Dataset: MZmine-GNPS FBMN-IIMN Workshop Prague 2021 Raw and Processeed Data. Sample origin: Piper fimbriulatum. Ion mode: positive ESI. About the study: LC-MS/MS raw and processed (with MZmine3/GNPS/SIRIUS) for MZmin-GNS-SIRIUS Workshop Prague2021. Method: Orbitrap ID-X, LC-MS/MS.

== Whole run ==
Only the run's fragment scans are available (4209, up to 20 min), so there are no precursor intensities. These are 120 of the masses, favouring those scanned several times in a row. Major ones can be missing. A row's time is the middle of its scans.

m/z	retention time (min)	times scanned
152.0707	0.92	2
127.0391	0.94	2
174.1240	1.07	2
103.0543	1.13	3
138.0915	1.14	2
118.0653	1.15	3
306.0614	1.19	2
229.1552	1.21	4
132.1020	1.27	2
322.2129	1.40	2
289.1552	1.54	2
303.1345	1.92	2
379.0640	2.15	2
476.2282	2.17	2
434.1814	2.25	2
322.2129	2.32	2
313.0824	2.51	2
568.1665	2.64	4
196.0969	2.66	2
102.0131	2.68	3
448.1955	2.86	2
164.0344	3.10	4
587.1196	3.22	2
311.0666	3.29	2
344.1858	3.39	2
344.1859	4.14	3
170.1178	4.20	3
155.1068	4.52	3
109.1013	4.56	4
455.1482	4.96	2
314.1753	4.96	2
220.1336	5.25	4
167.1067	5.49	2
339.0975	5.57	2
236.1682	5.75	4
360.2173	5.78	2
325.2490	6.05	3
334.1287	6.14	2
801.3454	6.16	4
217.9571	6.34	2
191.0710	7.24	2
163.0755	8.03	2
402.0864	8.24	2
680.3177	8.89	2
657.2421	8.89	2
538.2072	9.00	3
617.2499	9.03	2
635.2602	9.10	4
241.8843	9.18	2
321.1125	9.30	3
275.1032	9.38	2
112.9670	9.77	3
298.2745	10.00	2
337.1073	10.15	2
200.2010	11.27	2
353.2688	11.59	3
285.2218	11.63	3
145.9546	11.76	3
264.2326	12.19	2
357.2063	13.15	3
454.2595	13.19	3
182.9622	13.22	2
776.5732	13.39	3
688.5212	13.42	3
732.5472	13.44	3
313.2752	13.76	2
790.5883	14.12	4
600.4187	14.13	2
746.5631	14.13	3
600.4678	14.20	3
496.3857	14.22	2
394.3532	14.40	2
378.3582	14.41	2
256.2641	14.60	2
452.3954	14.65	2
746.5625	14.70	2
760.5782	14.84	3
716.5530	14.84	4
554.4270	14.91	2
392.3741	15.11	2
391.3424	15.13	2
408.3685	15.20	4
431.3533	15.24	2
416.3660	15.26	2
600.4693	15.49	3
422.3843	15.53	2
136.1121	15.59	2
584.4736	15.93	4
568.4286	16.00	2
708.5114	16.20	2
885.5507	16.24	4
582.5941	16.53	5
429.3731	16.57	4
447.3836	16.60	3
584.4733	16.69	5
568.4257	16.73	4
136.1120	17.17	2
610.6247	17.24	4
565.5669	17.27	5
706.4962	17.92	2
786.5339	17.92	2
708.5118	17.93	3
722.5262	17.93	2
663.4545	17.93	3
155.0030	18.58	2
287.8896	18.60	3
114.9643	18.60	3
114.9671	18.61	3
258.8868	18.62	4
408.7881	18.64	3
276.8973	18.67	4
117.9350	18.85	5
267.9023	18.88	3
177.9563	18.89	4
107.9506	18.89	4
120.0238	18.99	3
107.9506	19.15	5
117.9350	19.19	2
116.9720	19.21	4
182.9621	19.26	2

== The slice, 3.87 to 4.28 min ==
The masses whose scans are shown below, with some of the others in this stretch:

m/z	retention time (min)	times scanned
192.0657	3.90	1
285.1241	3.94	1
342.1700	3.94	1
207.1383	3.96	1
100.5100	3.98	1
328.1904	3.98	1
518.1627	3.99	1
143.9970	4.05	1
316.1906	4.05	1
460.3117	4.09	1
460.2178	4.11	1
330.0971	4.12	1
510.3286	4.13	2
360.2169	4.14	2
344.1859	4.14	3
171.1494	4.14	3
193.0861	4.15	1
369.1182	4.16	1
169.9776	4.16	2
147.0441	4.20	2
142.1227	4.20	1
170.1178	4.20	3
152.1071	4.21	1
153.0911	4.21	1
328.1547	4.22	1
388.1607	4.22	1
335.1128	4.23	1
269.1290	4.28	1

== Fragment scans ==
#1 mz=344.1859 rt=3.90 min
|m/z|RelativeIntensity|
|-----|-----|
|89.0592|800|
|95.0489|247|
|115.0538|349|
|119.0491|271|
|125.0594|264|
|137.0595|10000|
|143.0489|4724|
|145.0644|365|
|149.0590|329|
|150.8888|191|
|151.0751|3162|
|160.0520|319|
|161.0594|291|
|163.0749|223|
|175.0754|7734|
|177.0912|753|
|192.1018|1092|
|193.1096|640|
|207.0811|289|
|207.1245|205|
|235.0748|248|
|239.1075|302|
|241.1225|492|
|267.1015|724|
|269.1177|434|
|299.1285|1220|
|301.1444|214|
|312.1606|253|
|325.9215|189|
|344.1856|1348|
Composition C20H26NO4+; not identified further. Class: Isoquinolines and derivatives.
Assigned peaks:
- 344.1856 = precursor
- 267.1015 = C17H15O3+
- 241.1225 = C16H17O2+
- 192.1018 = C11H14NO2+
- 177.0912 = C11H13O2+
- 175.0754 = C11H11O2+
- 151.0751 = C9H11O2+
- 143.0489 = C10H7O+
- 137.0595 = C8H9O2+

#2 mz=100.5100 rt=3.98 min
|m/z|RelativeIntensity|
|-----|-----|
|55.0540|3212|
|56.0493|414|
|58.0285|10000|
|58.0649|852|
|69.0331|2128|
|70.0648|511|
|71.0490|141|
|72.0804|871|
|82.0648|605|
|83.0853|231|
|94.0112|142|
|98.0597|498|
No confident formula. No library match.

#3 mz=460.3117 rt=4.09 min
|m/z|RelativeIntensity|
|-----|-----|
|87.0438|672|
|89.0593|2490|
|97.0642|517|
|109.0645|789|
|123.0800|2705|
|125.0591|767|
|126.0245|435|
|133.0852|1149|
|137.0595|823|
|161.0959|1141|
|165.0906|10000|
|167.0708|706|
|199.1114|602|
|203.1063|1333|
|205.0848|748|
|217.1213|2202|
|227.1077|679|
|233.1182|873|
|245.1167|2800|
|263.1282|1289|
Low-mass fragments fit 137.0595 C8H9O2+, 133.0852 C6H13O3+, 125.0591 C7H9O2+, 123.0800 C8H11O+, 109.0645 C7H9O+, 97.0642 C6H9O+, 89.0593 C4H9O2+, 87.0438 C4H7O2+. Possible markers: 89.0593 (polyethylene glycol unit). No confident formula. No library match.

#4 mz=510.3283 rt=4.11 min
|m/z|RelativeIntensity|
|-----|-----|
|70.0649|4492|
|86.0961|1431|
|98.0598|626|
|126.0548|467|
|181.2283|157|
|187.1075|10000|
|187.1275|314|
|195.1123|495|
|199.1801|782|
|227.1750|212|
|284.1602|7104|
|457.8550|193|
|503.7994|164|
Ion C25H44N5O6+, likely [M+H]+ of C25H43N5O6; structure open.
Assigned peaks:
- 284.1602 = C13H22N3O4+
- 199.1801 = C11H23N2O+
- 195.1123 = C10H15N2O2+
- 187.1075 = C8H15N2O3+
- 126.0548 = C6H8NO2+
- 98.0598 = C5H8NO+
- 86.0961 = C5H12N+
- 70.0649 = C4H8N+
Ranked candidates for C25H43N5O6 [M+H]+:
- CCC(C)C(N)C(=O)NC(C(=O)N1CCCC1C(=O)N1CCCC1C(=O)NC(C)C(=O)O)C(C)CC (in silico) 4%
- CC(C)CC(N)C(=O)NC(CC(C)C)C(=O)N1CCCC1C(=O)N1CCCC1C(=O)NC(C)C(=O)O (in silico) 4%
- CCC(C)C(NC(=O)C(N)CC(C)C)C(=O)N1CCCC1C(=O)N1CCCC1C(=O)NC(C)C(=O)O (in silico) 4%
- not listed 88%

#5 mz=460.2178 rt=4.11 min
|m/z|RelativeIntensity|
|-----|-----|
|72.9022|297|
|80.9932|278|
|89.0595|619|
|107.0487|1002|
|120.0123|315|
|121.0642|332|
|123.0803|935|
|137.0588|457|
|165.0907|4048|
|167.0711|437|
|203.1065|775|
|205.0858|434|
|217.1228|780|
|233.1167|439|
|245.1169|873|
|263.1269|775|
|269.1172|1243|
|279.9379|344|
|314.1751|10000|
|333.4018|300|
Low-mass fragments fit 165.0907 C10H13O2+, 123.0803 C8H11O+, 107.0487 C7H7O+, 89.0595 C4H9O2+. No confident formula. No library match.

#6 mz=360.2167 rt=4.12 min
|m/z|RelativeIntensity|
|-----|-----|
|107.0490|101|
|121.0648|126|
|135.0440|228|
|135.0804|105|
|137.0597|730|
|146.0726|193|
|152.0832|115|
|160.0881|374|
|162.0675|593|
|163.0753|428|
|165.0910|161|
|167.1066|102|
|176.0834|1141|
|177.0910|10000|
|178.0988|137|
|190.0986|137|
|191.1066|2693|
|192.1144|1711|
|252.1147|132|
Tentative composition C21H30NO4+.
Assigned peaks:
- 192.1144 = C12H16O2+•
- 191.1066 = C12H15O2+
- 177.0910 = C11H13O2+
- 176.0834 = C11H12O2+•
- 163.0753 = C10H11O2+
- 137.0597 = C8H9O2+

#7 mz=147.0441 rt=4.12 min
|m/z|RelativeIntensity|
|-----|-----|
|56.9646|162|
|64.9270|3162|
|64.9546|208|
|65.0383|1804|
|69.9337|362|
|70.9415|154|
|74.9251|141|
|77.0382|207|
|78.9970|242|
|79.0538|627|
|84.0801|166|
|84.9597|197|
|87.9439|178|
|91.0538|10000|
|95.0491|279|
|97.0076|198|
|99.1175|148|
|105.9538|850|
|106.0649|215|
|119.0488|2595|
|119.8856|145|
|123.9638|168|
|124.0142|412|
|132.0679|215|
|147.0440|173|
Composition C9H7O2+; not identified further.
Assigned peaks:
- 147.0440 = precursor
- 119.0488 = C8H7O+
- 91.0538 = C7H7+
- 65.0383 = C5H5+

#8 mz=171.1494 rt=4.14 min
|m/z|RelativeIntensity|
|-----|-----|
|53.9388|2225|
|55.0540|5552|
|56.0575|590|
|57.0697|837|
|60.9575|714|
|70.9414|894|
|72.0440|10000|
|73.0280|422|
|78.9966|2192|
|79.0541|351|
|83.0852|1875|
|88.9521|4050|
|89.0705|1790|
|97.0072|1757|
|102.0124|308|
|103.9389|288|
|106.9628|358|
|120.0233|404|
Ion C9H19N2O+, likely [M+H]+ of C9H18N2O; structure open.
Assigned peaks:
- 89.0705 = C3H9N2O+
- 83.0852 = C6H11+
- 72.0440 = C3H6NO+
- 57.0697 = C4H9+
- 55.0540 = C4H7+
Ranked candidates for C9H18N2O [M+H]+:
- 3-Cyclohexyl-1,1-dimethylurea, CN(C)C(=O)NC1CCCCC1 44%
- not listed 56%

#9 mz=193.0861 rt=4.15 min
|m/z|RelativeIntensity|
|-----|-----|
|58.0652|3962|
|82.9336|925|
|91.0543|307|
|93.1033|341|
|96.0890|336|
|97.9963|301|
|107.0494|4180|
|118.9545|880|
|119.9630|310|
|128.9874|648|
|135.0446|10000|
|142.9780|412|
Tentative composition C11H13O3+. The call may need more than this one scan.
Assigned peaks:
- 135.0446 = C8H7O2+
- 107.0494 = C7H7O+
Ranked candidates for C11H12O3 [M+H]+:
- Piperonyl acetone, CC(=O)CCc1ccc2c(c1)OCO2 25%
- not listed 75%

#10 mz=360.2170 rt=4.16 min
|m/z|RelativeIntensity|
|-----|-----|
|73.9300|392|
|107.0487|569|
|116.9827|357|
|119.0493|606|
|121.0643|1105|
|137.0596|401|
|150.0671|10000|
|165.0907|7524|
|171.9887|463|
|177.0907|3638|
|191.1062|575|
Composition C21H30NO4+; not identified further. Class: Benzene and substituted derivatives.
Assigned peaks:
- 191.1062 = C12H15O2+
- 177.0907 = C11H13O2+
- 165.0907 = C10H13O2+
- 150.0671 = C9H10O2+•
- 137.0596 = C8H9O2+
- 121.0643 = C8H9O+
- 119.0493 = C8H7O+
- 107.0487 = C7H7O+

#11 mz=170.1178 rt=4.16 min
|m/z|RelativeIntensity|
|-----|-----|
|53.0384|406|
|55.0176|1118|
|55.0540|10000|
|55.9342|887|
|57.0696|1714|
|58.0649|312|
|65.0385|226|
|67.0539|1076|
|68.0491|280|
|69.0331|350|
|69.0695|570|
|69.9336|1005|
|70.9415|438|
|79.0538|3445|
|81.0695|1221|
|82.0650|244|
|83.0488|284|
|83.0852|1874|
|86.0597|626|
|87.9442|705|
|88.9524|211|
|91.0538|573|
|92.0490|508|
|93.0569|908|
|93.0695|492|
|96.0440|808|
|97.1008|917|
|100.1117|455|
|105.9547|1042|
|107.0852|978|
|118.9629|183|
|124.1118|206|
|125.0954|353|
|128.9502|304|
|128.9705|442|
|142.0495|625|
Composition C9H16NO2+; not identified further.
Assigned peaks:
- 107.0852 = C8H11+
- 100.1117 = C6H14N+
- 97.1008 = C7H13+
- 96.0440 = C5H6NO+
- 93.0695 = C7H9+
- 92.0490 = C6H6N+
- 91.0538 = C7H7+
- 86.0597 = C4H8NO+
- 83.0852 = C6H11+
- 81.0695 = C6H9+
- 79.0538 = C6H7+
- 69.0695 = C5H9+
- 67.0539 = C5H7+
- 57.0696 = C4H9+
- 55.0540 = C4H7+
- 55.0176 = C3H3O+
- 53.0384 = C4H5+

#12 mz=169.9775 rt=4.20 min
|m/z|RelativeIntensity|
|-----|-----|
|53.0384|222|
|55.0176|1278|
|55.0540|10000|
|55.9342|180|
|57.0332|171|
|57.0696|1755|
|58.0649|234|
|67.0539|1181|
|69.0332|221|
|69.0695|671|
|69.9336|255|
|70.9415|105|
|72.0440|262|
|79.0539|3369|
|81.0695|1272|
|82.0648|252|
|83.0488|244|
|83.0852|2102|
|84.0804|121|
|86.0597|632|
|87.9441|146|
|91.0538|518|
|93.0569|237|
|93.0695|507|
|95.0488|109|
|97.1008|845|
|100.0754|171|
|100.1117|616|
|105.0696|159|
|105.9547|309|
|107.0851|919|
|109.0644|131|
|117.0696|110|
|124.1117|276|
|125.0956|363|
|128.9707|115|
Likely inorganic or metal-containing ion. This scan alone may not settle the call.

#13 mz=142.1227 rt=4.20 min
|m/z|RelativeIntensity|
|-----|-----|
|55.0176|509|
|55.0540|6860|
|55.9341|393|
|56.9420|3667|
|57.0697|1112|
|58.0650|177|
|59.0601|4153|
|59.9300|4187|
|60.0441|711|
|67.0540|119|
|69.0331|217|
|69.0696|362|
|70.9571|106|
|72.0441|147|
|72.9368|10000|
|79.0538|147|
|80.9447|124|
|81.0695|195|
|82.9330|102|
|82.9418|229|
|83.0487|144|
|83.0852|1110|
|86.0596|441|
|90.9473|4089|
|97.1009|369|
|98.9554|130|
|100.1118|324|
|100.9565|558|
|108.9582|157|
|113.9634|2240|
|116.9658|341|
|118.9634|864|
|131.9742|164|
Composition C8H16NO+; not identified further. Some main peaks are unassigned, so the spectrum may be mixed.

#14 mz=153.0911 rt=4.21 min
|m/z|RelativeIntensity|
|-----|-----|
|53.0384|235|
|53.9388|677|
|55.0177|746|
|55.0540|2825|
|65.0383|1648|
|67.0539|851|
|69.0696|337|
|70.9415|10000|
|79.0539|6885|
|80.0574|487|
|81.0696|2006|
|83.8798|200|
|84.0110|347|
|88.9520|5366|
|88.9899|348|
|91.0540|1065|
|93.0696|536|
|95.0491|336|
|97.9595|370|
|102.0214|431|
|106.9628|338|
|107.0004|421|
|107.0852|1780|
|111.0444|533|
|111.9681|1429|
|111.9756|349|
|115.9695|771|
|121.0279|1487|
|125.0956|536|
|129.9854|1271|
Composition C9H13O2+; not identified further. Some main peaks are unassigned, so the spectrum may be mixed.

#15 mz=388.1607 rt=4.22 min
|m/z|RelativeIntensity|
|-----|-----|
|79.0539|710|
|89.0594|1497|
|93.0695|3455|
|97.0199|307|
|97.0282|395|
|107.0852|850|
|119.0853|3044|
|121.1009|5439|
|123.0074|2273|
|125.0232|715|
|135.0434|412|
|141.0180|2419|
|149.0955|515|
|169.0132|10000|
Likely metal adduct ion.

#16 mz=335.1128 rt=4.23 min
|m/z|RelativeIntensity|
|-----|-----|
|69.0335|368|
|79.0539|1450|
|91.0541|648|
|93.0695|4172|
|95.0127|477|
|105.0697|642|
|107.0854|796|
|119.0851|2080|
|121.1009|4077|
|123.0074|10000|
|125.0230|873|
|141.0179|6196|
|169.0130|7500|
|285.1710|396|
Tentative composition C17H19O7+.
Assigned peaks:
- 169.0130 = C7H5O5+
- 141.0179 = C6H5O4+
- 125.0230 = C6H5O3+
- 121.1009 = C9H13+
- 119.0851 = C9H11+
- 107.0854 = C8H11+
- 105.0697 = C8H9+
- 95.0127 = C5H3O2+
- 93.0695 = C7H9+
- 91.0541 = C7H7+
- 79.0539 = C6H7+

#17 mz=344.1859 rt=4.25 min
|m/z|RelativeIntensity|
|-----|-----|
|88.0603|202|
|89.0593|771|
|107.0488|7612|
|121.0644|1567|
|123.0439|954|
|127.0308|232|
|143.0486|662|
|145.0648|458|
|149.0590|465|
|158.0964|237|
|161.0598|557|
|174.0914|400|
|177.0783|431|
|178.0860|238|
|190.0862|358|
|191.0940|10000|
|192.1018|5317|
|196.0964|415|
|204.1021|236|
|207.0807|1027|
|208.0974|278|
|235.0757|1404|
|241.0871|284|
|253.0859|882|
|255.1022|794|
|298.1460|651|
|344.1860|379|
Composition C20H26NO4+; not identified further.
Assigned peaks:
- 344.1860 = precursor
- 196.0964 = C10H14NO3+
- 192.1018 = C11H14NO2+
- 191.0940 = C11H13NO2+•
- 174.0914 = C11H12NO+
- 161.0598 = C10H9O2+
- 149.0590 = C9H9O2+
- 145.0648 = C10H9O+
- 143.0486 = C10H7O+
- 123.0439 = C7H7O2+
- 121.0644 = C8H9O+
- 107.0488 = C7H7O+

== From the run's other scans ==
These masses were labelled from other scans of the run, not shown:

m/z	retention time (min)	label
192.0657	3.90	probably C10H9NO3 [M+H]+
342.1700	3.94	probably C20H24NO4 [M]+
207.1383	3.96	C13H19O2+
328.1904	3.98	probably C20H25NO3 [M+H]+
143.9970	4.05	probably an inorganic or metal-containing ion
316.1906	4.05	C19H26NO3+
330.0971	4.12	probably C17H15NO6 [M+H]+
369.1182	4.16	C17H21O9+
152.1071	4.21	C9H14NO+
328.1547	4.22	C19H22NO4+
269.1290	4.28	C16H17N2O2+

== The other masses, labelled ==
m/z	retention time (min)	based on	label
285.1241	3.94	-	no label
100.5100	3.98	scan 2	no label
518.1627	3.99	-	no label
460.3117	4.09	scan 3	no label
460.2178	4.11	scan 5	no label
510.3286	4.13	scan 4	probably C25H43N5O6 [M+H]+
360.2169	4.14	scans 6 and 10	tentatively C21H30NO4+
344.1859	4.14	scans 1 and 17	C20H26NO4+
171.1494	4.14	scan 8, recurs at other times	probably C9H18N2O [M+H]+ (perhaps background, or a peak's tail)
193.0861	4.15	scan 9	tentatively C11H13O3+
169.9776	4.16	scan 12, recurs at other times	probably an inorganic or metal-containing ion (perhaps background, or a peak's tail)
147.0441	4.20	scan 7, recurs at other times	C9H7O2+ (perhaps background, or a peak's tail)
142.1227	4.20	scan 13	probably C8H16NO+ (the spectrum may be mixed)
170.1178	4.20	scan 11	C9H16NO2+
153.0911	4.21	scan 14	probably C9H13O2+ (the spectrum may be mixed)
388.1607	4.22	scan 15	probably a metal adduct ion
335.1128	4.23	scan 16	tentatively C17H19O7+